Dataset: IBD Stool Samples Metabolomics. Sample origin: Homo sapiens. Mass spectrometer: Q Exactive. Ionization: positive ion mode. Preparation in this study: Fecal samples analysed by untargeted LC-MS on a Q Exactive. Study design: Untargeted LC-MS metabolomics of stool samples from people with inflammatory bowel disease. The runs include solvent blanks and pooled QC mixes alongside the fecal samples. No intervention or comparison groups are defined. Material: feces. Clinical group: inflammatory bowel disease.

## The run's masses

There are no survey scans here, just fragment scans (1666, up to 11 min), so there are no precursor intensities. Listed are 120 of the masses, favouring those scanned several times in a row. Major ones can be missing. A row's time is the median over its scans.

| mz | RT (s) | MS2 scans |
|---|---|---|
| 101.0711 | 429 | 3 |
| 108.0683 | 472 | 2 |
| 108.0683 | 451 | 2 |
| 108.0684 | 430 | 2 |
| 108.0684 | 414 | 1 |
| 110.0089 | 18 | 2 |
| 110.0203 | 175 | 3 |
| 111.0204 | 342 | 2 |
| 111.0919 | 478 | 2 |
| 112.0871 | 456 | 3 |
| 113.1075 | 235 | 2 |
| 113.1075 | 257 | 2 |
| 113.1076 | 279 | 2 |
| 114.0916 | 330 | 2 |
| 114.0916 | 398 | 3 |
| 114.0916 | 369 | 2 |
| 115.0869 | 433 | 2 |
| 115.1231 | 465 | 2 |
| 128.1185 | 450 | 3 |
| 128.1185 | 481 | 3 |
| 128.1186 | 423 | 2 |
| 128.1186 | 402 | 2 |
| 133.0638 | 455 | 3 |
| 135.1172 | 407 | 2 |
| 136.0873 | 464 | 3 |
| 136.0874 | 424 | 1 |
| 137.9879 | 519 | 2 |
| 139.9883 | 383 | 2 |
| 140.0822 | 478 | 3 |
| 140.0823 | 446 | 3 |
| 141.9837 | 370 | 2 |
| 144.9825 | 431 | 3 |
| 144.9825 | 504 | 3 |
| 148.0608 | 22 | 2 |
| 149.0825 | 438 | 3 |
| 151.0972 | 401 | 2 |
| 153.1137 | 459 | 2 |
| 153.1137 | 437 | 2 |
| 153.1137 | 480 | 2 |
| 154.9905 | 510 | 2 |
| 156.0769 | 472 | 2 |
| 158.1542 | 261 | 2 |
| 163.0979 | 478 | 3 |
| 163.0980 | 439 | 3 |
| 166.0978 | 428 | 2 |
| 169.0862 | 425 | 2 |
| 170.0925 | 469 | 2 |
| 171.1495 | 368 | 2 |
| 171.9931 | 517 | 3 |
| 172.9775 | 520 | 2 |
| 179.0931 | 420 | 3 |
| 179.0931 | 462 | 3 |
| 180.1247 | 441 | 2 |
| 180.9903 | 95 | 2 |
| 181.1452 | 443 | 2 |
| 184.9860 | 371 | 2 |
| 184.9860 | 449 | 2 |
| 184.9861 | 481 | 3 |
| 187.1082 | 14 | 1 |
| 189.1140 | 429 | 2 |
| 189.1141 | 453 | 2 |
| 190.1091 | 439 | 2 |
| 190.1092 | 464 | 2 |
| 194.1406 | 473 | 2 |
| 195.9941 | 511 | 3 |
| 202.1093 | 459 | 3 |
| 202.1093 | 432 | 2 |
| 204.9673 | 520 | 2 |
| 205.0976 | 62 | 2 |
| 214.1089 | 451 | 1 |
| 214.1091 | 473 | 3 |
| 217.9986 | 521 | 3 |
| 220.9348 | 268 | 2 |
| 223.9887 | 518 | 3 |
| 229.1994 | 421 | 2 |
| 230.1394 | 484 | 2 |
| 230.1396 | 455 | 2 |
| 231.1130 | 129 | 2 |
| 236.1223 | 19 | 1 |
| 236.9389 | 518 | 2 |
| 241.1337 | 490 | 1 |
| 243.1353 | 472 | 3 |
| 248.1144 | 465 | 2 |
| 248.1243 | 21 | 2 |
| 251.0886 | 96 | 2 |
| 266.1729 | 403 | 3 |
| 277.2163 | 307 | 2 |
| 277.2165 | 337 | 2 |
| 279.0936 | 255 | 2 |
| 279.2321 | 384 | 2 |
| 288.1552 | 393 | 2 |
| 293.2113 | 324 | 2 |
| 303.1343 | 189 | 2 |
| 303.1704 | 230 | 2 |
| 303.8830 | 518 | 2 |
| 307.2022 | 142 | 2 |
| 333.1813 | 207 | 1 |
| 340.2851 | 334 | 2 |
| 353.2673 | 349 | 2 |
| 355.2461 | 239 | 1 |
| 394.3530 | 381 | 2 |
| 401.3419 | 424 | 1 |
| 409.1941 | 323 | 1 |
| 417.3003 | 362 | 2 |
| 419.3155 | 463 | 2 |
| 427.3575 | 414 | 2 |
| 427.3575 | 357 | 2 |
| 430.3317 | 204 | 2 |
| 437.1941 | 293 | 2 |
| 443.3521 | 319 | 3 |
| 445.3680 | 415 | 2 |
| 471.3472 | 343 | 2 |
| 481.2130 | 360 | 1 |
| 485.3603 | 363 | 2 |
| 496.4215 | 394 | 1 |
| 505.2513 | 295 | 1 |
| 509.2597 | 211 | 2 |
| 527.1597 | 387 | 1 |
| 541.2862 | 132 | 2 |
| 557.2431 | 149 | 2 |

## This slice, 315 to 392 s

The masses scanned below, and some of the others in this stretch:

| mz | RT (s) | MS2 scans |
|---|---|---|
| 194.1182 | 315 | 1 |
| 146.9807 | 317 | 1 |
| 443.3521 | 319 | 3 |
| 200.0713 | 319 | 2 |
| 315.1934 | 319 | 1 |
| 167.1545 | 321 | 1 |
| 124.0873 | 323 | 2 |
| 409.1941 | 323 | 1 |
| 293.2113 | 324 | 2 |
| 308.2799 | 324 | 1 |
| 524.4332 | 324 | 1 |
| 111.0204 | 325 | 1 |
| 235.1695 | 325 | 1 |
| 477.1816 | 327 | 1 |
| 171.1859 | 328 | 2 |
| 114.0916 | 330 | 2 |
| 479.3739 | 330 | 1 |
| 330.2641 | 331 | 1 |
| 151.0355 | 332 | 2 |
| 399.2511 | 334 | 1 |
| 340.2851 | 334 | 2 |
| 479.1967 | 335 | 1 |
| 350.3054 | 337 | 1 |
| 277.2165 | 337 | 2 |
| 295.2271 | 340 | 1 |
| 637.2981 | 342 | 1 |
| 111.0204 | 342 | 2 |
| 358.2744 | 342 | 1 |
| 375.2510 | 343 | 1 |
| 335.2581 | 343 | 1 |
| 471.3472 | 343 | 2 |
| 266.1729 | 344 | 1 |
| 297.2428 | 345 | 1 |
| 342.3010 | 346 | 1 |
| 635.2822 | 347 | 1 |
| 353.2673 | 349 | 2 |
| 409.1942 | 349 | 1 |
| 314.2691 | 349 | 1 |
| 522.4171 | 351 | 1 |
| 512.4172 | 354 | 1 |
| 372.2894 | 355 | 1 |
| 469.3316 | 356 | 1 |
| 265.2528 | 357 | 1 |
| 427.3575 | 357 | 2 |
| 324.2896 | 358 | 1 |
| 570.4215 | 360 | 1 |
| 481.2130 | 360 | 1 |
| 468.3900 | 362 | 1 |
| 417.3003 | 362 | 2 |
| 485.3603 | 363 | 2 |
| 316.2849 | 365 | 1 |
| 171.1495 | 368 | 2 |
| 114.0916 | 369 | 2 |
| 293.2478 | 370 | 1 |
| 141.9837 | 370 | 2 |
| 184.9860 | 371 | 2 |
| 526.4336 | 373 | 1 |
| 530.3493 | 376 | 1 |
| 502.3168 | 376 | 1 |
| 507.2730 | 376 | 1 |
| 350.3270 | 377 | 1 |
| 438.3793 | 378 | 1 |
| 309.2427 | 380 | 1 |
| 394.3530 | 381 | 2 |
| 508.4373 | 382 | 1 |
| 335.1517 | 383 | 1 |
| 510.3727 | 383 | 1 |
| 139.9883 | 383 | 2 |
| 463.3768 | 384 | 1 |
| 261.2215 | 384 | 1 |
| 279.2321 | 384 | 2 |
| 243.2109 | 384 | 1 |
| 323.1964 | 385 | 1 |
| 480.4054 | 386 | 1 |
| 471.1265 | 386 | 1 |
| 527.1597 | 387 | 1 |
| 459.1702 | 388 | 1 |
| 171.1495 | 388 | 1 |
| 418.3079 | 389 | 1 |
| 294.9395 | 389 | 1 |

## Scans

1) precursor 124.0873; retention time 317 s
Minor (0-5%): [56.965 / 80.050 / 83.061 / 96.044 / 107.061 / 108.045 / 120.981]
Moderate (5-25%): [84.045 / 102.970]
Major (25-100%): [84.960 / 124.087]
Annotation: Ion formula probably C6H10N3+. This spectrum alone may not be enough to confirm it.

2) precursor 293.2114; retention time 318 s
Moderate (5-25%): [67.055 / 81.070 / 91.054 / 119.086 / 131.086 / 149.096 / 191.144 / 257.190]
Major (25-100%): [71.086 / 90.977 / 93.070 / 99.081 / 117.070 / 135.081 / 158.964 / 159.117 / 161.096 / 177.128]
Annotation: Tentatively the lipid FA 18:4;O (C18H28O3, [M+H]+). (p = 0.62).
Assigned peaks: m/z 67.055 C5H7+; m/z 71.086 C5H11+; m/z 81.070 C6H9+; m/z 91.054 C7H7+; m/z 93.070 C7H9+; m/z 99.081 C6H11O+; m/z 117.070 C9H9+; m/z 119.086 C9H11+; m/z 131.086 C10H11+; m/z 135.081 C9H11O+; m/z 149.096 C10H13O+; m/z 159.117 C12H15+; m/z 161.096 C11H13O+; m/z 177.128 C12H17O+; m/z 191.144 C13H19O+; m/z 257.190 C18H25O+

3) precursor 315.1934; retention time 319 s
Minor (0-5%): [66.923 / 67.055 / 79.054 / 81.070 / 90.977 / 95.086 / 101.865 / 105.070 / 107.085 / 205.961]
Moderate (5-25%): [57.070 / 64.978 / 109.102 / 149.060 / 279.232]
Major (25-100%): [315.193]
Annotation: Comes out with scan 2, and the two masses fit one molecule, C18H28O3, as [M+H]+ there and [M+Na]+ here. Tentatively the lipid FA 18:4;O (C18H28O3, [M+Na]+). This ion alone may not settle the call. (p = 0.58).
Assigned peaks: m/z 57.070 C4H9+; m/z 67.055 C5H7+; m/z 79.054 C6H7+; m/z 81.070 C6H9+; m/z 95.086 C7H11+; m/z 105.070 C8H9+; m/z 107.085 C8H11+; m/z 109.102 C8H13+; m/z 149.060 C9H9O2+; m/z 315.193 precursor

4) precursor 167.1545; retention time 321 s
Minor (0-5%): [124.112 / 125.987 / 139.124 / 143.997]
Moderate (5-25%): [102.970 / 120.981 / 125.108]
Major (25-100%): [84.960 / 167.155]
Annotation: Ion formula probably C10H19N2+. This spectrum alone may not be enough to confirm it.

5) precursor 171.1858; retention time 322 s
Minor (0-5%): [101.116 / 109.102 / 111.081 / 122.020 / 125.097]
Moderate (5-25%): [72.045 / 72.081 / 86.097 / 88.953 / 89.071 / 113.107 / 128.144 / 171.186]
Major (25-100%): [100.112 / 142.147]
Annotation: Ion C10H23N2+, likely [M+H]+ of C10H22N2; structure open. (p = 0.88).
Ranked candidates for C10H22N2 [M+H]+: N,N,N',N'-tetraethylethene-1,2-diamine, CCN(C=CN(CC)CC)CC (0.17); other (0.83)
Assigned peaks: m/z 72.081 C4H10N+; m/z 86.097 C5H12N+; m/z 100.112 C6H14N+; m/z 113.107 C6H13N2+; m/z 128.144 C8H18N+; m/z 171.186 precursor

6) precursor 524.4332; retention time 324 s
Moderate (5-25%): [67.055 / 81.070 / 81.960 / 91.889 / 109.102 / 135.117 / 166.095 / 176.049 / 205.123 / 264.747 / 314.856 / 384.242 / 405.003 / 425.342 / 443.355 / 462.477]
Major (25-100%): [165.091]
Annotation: Ion formula probably C31H58NO5+. A better scan would help confirm this. (p = 0.63).
Assigned peaks: m/z 67.055 C5H7+; m/z 81.070 C6H9+; m/z 109.102 C8H13+; m/z 135.117 C10H15+; m/z 165.091 C10H13O2+; m/z 205.123 C13H17O2+; m/z 425.342 C29H45O2+

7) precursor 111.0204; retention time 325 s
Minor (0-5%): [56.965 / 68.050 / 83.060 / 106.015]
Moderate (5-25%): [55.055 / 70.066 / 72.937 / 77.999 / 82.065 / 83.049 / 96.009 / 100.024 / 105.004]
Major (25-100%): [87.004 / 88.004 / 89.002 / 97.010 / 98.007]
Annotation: Unassigned.

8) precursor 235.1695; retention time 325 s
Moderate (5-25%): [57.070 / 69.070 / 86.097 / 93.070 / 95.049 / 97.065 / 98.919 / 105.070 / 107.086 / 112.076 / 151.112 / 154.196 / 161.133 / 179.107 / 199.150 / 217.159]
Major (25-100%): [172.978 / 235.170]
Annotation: Losses from the precursor: H2O to 217.159, 2 H2O to 199.150, C4H8 to 179.107. By mass alone: 161.133 C12H17+, 151.112 C10H15O+, 107.086 C8H11+, 105.070 C8H9+, 97.065 C6H9O+, 95.049 C6H7O+, 93.070 C7H9+, 86.097 C5H12N+, 69.070 C5H9+, 57.070 C4H9+. Possible markers: 86.097 (leucine or isoleucine immonium).

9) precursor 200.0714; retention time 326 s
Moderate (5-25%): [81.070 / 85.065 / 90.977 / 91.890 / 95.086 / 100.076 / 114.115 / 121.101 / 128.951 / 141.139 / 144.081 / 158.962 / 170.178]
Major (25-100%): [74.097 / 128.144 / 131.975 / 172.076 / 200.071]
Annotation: Losses from the precursor: CO to 172.076. By mass alone: 144.081 C10H10N+, 121.101 C9H13+.

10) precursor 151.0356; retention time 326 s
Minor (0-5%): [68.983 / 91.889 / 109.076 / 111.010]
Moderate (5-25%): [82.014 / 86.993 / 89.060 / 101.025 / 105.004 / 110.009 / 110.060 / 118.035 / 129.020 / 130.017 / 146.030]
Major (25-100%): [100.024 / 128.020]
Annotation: Reads as magnesium adduct ion (MgC5H7N2O2+). (p = 0.79)

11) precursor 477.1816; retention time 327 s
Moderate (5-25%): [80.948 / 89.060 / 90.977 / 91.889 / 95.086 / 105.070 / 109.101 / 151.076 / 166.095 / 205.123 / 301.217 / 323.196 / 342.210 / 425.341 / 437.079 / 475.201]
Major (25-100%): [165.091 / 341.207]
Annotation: By mass alone: 151.076 C9H11O2+, 109.101 C8H13+, 105.070 C8H9+, 95.086 C7H11+, 89.060 C4H9O2+.

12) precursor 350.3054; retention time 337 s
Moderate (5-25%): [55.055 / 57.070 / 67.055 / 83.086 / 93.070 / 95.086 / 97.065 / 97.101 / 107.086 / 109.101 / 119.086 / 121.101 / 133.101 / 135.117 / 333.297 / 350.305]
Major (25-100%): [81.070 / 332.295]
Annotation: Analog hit: FA 16:1 | [M+H-H2O]+ | delta +113.0841 | +C6H11NO. That gives C22H40NO2+. Treat the relationship as a lead only.
Assigned peaks: m/z 55.055 C4H7+; m/z 57.070 C4H9+; m/z 67.055 C5H7+; m/z 81.070 C6H9+; m/z 83.086 C6H11+; m/z 93.070 C7H9+; m/z 95.086 C7H11+; m/z 97.065 C6H9O+; m/z 97.101 C7H13+; m/z 107.086 C8H11+; m/z 109.101 C8H13+; m/z 119.086 C9H11+; m/z 121.101 C9H13+; m/z 133.101 C10H13+; m/z 135.117 C10H15+; m/z 332.295 C22H38NO+; m/z 350.305 precursor

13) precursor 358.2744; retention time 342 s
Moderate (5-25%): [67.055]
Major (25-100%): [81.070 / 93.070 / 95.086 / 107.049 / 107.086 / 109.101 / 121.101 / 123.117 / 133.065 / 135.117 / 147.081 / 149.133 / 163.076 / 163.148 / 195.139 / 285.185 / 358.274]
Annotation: Best formula C23H35NO2 as [M+H]+; not identified further.
Assigned peaks: m/z 67.055 C5H7+; m/z 81.070 C6H9+; m/z 93.070 C7H9+; m/z 95.086 C7H11+; m/z 107.049 C7H7O+; m/z 107.086 C8H11+; m/z 109.101 C8H13+; m/z 121.101 C9H13+; m/z 123.117 C9H15+; m/z 133.065 C9H9O+; m/z 135.117 C10H15+; m/z 147.081 C10H11O+; m/z 149.133 C11H17+; m/z 163.076 C10H11O2+; m/z 163.148 C12H19+; m/z 195.139 C12H19O2+; m/z 285.185 C19H25O2+; m/z 358.274 precursor

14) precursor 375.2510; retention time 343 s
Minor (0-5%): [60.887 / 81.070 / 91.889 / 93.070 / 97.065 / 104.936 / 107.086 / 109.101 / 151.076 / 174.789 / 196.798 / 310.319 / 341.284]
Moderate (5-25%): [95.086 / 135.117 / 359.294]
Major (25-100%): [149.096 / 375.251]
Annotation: The ion is C21H36NaO4+. This ion alone may not settle the call. (p = 0.91).
Assigned peaks: m/z 81.070 C6H9+; m/z 93.070 C7H9+; m/z 95.086 C7H11+; m/z 97.065 C6H9O+; m/z 107.086 C8H11+; m/z 109.101 C8H13+; m/z 135.117 C10H15+; m/z 149.096 C10H13O+; m/z 151.076 C9H11O2+; m/z 375.251 precursor

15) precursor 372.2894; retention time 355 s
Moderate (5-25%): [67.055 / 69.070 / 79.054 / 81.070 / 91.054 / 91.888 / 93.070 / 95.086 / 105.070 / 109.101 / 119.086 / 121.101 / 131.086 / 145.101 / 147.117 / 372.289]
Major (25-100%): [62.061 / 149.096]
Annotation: Level 3: NAE 22:6 | C24H37NO2 | [M+H]+.
Assigned peaks: m/z 62.061 C2H8NO+; m/z 67.055 C5H7+; m/z 69.070 C5H9+; m/z 79.054 C6H7+; m/z 81.070 C6H9+; m/z 91.054 C7H7+; m/z 93.070 C7H9+; m/z 95.086 C7H11+; m/z 105.070 C8H9+; m/z 109.101 C8H13+; m/z 119.086 C9H11+; m/z 121.101 C9H13+; m/z 131.086 C10H11+; m/z 145.101 C11H13+; m/z 147.117 C11H15+; m/z 149.096 C10H13O+; m/z 372.289 precursor

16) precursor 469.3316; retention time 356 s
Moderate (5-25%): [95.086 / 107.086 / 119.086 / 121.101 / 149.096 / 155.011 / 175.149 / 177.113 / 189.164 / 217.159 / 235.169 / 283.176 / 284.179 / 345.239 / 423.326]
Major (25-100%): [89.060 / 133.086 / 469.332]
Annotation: The ion is C30H45O4+. (p = 0.90).
Ranked candidates for C30H44O4 [M+H]+: 3-oxoglycyrrhetinic acid, CC1(C(=O)O)CCC2(C)CCC3(C)C(=CC(=O)C4C5(C)CCC(=O)C(C)(C)C5CCC43C)C2C1 (0.12); CC1(C)CCC23CCC4(C)C(CCC5C6(C)C=C(O)C(=O)C(C)(C)C6CCC54C)C2C1OC3=O (0.04); Glabrolide, CC12CC(OC1=O)C1(C)CCC3(C)C(=CC(=O)C4C5(C)CCC(O)C(C)(C)C5CCC43C)C1C2 (0.04); other (0.80)
Assigned peaks: m/z 95.086 C7H11+; m/z 107.086 C8H11+; m/z 119.086 C9H11+; m/z 121.101 C9H13+; m/z 149.096 C10H13O+; m/z 175.149 C13H19+; m/z 189.164 C14H21+; m/z 217.159 C15H21O+; m/z 235.169 C15H23O2+; m/z 423.326 C29H43O2+; m/z 469.332 precursor

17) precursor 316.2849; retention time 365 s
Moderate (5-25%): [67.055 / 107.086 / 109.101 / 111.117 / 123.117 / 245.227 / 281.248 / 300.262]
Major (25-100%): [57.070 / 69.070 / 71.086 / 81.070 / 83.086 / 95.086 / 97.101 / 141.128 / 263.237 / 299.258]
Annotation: Level 3: related to the [M+NH4]+ ion of Nephromopsic acid, CCCCCCCCCCCCCC1OC(=O)C(C)C1C(=O)O, with -CO (-27.9949 Da). Ion C18H38NO3+, neutral C18H34O3. The formula is firmer than the structure.
Assigned peaks: m/z 57.070 C4H9+; m/z 67.055 C5H7+; m/z 69.070 C5H9+; m/z 71.086 C5H11+; m/z 81.070 C6H9+; m/z 83.086 C6H11+; m/z 95.086 C7H11+; m/z 97.101 C7H13+; m/z 107.086 C8H11+; m/z 109.101 C8H13+; m/z 111.117 C8H15+; m/z 123.117 C9H15+; m/z 245.227 C18H29+; m/z 263.237 C18H31O+; m/z 281.248 C18H33O2+; m/z 299.258 C18H35O3+

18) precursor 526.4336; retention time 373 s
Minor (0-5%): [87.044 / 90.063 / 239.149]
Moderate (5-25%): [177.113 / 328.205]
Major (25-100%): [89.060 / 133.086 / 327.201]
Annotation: Ion C27H60NO8+, likely [M+NH4]+ of C27H56O8; structure open. (p = 0.97). Likely class: Organooxygen compounds.
Ranked candidates for C27H56O8 [M+NH4]+: CCCCCCCCCCCCCOCCOCCOCCOCCOCCOCCOCCO (0.19); CCCCCCCCCCCC(C)OCCOCCOCCOCCOCCOCCOCCO (in silico) (0.10); other (0.71)
Assigned peaks: m/z 87.044 C4H7O2+; m/z 327.201 C14H31O8+

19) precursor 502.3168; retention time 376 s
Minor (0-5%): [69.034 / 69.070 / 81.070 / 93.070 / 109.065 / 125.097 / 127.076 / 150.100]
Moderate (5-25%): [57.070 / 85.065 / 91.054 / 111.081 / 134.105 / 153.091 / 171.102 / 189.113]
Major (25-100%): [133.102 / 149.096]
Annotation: Level 3: C29H40O6 | [M+NH4]+ | O1C(c2ccc(CCC)cc2)OC(C(O)CO)C2OC(c3ccc(CCC)cc3)OC(CCC)C12 or isomer.
Assigned peaks: m/z 85.065 C5H9O+; m/z 91.054 C7H7+; m/z 109.065 C7H9O+; m/z 133.102 C10H13+; m/z 149.096 C10H13O+; m/z 153.091 C9H13O2+; m/z 171.102 C9H15O3+; m/z 189.113 C9H17O4+

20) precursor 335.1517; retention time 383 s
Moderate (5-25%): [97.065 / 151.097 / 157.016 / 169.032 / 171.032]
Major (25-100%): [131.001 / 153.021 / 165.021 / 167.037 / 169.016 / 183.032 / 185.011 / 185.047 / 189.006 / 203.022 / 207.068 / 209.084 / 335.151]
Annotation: By mass alone: 151.097 C6H15O4+, 97.065 C6H9O+.

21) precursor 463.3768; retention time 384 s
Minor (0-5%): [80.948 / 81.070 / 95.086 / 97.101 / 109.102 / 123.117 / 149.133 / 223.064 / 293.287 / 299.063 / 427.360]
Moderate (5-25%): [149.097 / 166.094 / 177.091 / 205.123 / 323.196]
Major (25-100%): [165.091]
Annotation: Ion C29H51O4+, likely [M+H]+ of C29H50O4; structure open. (p = 0.92).
Ranked candidates for C29H50O4 [M+H]+: Cc1c(C)c2c(c(C)c1O)CCC(C)(CCCC(C)CCCC(C)(O)CCCC(C)(C)O)O2 (0.18); Cc1c(C)c2c(c(C)c1O)CCC(C)(CCCC(C)CC(O)CC(C)CCCC(C)(C)O)O2 (0.05); CC1=C(C)C(=O)C(CCC(C)(O)CCCC(C)CCCC(C)CCCC(C)CO)=C(C)C1=O (0.05); other (0.72)
Assigned peaks: m/z 81.070 C6H9+; m/z 95.086 C7H11+; m/z 97.101 C7H13+; m/z 109.102 C8H13+; m/z 149.097 C10H13O+; m/z 165.091 C10H13O2+; m/z 177.091 C11H13O2+; m/z 205.123 C13H17O2+

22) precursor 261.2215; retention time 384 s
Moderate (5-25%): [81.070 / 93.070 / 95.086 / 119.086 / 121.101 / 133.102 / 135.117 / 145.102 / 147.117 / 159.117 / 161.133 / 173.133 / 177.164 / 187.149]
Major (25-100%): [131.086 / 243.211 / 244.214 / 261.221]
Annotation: Tentatively the lipid FA 18:3 (C18H30O2, [M+H-H2O]+). (p = 0.53).
Assigned peaks: m/z 81.070 C6H9+; m/z 93.070 C7H9+; m/z 95.086 C7H11+; m/z 119.086 C9H11+; m/z 121.101 C9H13+; m/z 131.086 C10H11+; m/z 133.102 C10H13+; m/z 135.117 C10H15+; m/z 145.102 C11H13+; m/z 147.117 C11H15+; m/z 159.117 C12H15+; m/z 161.133 C12H17+; m/z 173.133 C13H17+; m/z 177.164 C13H21+; m/z 187.149 C14H19+; m/z 243.211 C18H27+; m/z 261.221 precursor

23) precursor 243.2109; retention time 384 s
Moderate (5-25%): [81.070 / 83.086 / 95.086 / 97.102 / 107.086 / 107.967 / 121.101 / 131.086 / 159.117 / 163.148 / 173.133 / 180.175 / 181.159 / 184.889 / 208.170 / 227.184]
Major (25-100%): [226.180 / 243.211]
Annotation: Elutes with scan 22, and together they fit one molecule, C18H30O2, as [M+H-H2O]+ there and [M+H-2H2O]+ here. The ion is then C18H27+.

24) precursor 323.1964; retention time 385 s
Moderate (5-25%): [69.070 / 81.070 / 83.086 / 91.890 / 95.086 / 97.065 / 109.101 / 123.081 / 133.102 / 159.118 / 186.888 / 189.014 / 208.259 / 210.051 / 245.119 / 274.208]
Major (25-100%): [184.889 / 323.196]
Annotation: By mass alone: 159.118 C12H15+, 133.102 C10H13+, 123.081 C8H11O+, 109.101 C8H13+, 97.065 C6H9O+, 95.086 C7H11+, 83.086 C6H11+, 81.070 C6H9+, 69.070 C5H9+.

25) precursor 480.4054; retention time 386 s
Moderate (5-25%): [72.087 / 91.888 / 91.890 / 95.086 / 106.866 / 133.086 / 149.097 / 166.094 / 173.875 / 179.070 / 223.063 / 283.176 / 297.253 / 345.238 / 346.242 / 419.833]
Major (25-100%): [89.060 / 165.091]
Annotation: The ion is C29H54NO4+. This ion alone may not settle the call. (p = 0.92).
Assigned peaks: m/z 95.086 C7H11+; m/z 149.097 C10H13O+; m/z 165.091 C10H13O2+; m/z 179.070 C10H11O3+

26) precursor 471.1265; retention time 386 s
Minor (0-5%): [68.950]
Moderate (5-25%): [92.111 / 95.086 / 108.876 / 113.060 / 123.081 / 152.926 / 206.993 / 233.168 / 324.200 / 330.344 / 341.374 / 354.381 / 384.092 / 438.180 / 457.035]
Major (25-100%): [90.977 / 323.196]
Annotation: By mass alone: 123.081 C8H11O+, 113.060 C6H9O2+, 95.086 C7H11+.

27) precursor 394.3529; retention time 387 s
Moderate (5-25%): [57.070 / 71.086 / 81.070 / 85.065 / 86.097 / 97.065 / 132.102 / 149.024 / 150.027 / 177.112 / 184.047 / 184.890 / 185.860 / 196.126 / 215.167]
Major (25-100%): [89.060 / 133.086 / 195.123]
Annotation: Ion C21H48NO5+, likely [M+NH4]+ of C21H44O5; structure open. (p = 0.93).
Ranked candidates for C21H44O5 [M+NH4]+: 2-[2-[2-(2-tridecoxyethoxy)ethoxy]ethoxy]ethanol, CCCCCCCCCCCCCOCCOCCOCCOCCO (0.13); 2-[2-[2-(2-tridecan-7-yloxyethoxy)ethoxy]ethoxy]ethanol, CCCCCCC(CCCCCC)OCCOCCOCCOCCO (0.06); CCCCCCCCCCCC(C)OCCOCCOCCOCCO (in silico) (0.04); other (0.77)
Assigned peaks: m/z 57.070 C4H9+; m/z 71.086 C5H11+; m/z 81.070 C6H9+; m/z 85.065 C5H9O+; m/z 97.065 C6H9O+; m/z 195.123 C8H19O5+

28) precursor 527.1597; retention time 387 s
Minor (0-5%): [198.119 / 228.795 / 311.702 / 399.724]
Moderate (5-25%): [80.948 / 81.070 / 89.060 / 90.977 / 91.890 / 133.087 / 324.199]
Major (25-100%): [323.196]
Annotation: By mass alone: 133.087 C6H13O3+, 89.060 C4H9O2+, 81.070 C6H9+. Possible markers: 89.060 (polyethylene glycol unit).

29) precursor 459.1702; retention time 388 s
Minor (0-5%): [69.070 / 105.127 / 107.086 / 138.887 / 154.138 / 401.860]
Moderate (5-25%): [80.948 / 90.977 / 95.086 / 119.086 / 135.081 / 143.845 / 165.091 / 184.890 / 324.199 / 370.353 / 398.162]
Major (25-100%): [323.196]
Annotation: By mass alone: 165.091 C10H13O2+, 135.081 C9H11O+, 119.086 C9H11+, 95.086 C7H11+.

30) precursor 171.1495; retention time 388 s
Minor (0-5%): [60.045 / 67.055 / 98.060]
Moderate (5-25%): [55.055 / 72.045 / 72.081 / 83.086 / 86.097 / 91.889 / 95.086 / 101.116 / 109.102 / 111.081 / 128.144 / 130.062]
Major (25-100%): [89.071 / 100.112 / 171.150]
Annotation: Ion C9H19N2O+, likely [M+H]+ of C9H18N2O; structure open. (p = 0.92).
Ranked candidates for C9H18N2O [M+H]+: 3-amino-N-cyclohexylpropanamide, NCCC(=O)NC1CCCCC1 (0.04); 1-Cyclohexyl-3-ethylurea, CCNC(=O)NC1CCCCC1 (0.04); 2-amino-N-cyclohexylpropanamide, CC(N)C(=O)NC1CCCCC1 (0.03); other (0.89)
Assigned peaks: m/z 55.055 C4H7+; m/z 60.045 C2H6NO+; m/z 72.045 C3H6NO+; m/z 72.081 C4H10N+; m/z 83.086 C6H11+; m/z 86.097 C5H12N+; m/z 89.071 C3H9N2O+; m/z 95.086 C7H11+; m/z 98.060 C5H8NO+; m/z 100.112 C6H14N+; m/z 109.102 C8H13+; m/z 111.081 C7H11O+; m/z 128.144 C8H18N+; m/z 171.150 precursor

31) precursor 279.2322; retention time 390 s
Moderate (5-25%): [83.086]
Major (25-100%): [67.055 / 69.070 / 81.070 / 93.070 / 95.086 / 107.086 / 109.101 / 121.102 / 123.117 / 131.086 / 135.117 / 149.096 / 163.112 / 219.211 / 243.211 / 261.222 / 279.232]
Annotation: Elutes with scan 22, and the two masses fit one molecule, C18H30O2, as [M+H-H2O]+ there and [M+H]+ here. So this ion is probably C18H31O2+.
Assigned peaks: m/z 67.055 C5H7+; m/z 69.070 C5H9+; m/z 81.070 C6H9+; m/z 83.086 C6H11+; m/z 93.070 C7H9+; m/z 95.086 C7H11+; m/z 107.086 C8H11+; m/z 109.101 C8H13+; m/z 121.102 C9H13+; m/z 123.117 C9H15+; m/z 131.086 C10H11+; m/z 135.117 C10H15+; m/z 149.096 C10H13O+; m/z 163.112 C11H15O+; m/z 219.211 C16H27+; m/z 243.211 C18H27+; m/z 261.222 C18H29O+; m/z 279.232 precursor

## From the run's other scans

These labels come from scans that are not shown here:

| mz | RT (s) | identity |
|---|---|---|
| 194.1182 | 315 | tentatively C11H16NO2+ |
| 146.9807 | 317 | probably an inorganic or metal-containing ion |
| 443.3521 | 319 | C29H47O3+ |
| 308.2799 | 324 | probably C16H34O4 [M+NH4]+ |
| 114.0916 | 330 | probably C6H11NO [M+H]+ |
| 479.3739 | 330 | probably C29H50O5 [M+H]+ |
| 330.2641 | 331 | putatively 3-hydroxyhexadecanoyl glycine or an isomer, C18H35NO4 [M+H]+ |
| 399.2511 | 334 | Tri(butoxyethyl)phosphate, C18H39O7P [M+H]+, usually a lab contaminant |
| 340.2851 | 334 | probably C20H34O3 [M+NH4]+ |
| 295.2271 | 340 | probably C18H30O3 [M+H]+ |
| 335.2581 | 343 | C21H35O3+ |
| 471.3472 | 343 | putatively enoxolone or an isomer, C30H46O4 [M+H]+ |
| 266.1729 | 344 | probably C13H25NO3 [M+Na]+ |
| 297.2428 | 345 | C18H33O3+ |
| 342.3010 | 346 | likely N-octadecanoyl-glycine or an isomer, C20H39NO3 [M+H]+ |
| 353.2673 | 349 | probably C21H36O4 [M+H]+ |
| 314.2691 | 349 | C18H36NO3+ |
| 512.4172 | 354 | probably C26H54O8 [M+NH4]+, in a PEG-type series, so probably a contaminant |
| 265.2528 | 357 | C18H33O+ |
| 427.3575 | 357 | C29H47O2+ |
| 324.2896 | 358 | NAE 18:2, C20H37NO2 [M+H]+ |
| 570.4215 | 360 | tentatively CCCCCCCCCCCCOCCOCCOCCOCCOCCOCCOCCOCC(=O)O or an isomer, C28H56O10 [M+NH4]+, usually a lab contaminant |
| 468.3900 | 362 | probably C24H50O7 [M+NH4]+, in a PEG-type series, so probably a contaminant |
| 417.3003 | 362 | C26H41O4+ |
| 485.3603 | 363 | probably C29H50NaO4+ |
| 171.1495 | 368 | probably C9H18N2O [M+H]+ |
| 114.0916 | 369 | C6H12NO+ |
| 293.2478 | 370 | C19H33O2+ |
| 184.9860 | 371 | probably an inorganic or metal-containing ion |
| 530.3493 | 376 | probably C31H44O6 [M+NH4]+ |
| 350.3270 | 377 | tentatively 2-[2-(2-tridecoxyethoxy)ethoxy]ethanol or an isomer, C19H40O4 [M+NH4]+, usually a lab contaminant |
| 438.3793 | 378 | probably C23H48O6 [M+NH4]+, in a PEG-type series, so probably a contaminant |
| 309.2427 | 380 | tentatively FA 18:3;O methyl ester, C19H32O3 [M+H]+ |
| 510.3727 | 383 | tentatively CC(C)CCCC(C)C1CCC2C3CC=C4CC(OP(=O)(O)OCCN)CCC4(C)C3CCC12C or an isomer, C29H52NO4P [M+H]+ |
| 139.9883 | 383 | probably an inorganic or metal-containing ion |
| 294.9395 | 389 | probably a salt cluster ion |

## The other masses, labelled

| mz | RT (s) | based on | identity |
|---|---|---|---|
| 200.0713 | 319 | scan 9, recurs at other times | not assigned (perhaps background, or a peak's tail) |
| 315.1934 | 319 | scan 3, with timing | probably [M+Na]+ of the molecule that gives 293.2113 (tentatively FA 18:4;O) |
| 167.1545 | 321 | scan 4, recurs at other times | tentatively C10H19N2+ (perhaps background, or a peak's tail) |
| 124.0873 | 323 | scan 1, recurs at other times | tentatively C6H10N3+ (perhaps background, or a peak's tail) |
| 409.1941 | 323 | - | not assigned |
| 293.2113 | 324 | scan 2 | tentatively FA 18:4;O, C18H28O3 [M+H]+ |
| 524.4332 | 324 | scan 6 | tentatively C31H58NO5+ |
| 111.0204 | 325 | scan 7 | not assigned |
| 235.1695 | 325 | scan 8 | not assigned |
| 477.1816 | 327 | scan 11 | not assigned |
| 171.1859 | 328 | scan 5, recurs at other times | probably C10H22N2 [M+H]+ (perhaps background, or a peak's tail) |
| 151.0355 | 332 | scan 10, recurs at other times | probably a magnesium adduct ion (perhaps background, or a peak's tail) |
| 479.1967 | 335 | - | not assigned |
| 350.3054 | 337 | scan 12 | C22H40NO2+ |
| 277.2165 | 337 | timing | probably [M+H-H2O]+ of the molecule that gives 295.2271 (C18H30O3) |
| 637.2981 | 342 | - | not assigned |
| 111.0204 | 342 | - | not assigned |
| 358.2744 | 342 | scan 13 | probably C23H35NO2 [M+H]+ |
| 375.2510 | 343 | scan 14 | probably C21H36NaO4+ |
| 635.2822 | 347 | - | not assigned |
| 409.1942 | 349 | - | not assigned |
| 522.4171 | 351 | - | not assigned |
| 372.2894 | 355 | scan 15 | NAE 22:6, C24H37NO2 [M+H]+ |
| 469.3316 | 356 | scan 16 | C30H45O4+ |
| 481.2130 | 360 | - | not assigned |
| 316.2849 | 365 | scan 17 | probably C18H34O3 [M+NH4]+ |
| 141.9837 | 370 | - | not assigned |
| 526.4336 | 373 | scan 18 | probably C27H56O8 [M+NH4]+, in a PEG-type series, so probably a contaminant |
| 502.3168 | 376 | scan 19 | tentatively CCCc1ccc(C2OC(C(O)CO)C3OC(c4ccc(CCC)cc4)OC(CCC)C3O2)cc1 or an isomer, C29H40O6 [M+NH4]+ |
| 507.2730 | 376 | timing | probably [M+Na]+ of the molecule that gives 502.3168 (C29H40O6) |
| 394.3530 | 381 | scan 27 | probably C21H44O5 [M+NH4]+, in a PEG-type series, so probably a contaminant |
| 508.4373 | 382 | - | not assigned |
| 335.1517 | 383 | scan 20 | not assigned |
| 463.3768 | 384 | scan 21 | probably C29H50O4 [M+H]+ |
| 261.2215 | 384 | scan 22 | tentatively FA 18:3, C18H30O2 [M+H-H2O]+ |
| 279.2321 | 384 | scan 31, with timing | probably [M+H]+ of the molecule that gives 261.2215 (tentatively FA 18:3) |
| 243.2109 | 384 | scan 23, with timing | probably [M+H-2H2O]+ of the molecule that gives 261.2215 (tentatively FA 18:3) |
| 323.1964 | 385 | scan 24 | not assigned |
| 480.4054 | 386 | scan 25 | probably C29H54NO4+ |
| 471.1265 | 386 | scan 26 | not assigned |
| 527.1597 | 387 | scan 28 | not assigned |
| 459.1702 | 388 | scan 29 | not assigned |
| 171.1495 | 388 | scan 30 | probably C9H18N2O [M+H]+ |
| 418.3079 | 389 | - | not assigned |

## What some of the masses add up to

- At 324 s, 2 masses probably come from one molecule, tentatively FA 18:4;O (C18H28O3): 293.2113 [M+H]+ and 315.1934 [M+Na]+.
- At 340 s, 2 masses probably come from one molecule, C18H30O3: 295.2271 [M+H]+ and 277.2165 [M+H-H2O]+.
- At 376 s, 2 masses probably come from one molecule, tentatively CCCc1ccc(C2OC(C(O)CO)C3OC(c4ccc(CCC)cc4)OC(CCC)C3O2)cc1 or an isomer (C29H40O6): 502.3168 [M+NH4]+ and 507.2730 [M+Na]+.
- At 384 s, 3 masses probably come from one molecule, tentatively FA 18:3 (C18H30O2): 261.2215 [M+H-H2O]+, 279.2321 [M+H]+ and 243.2109 [M+H-2H2O]+.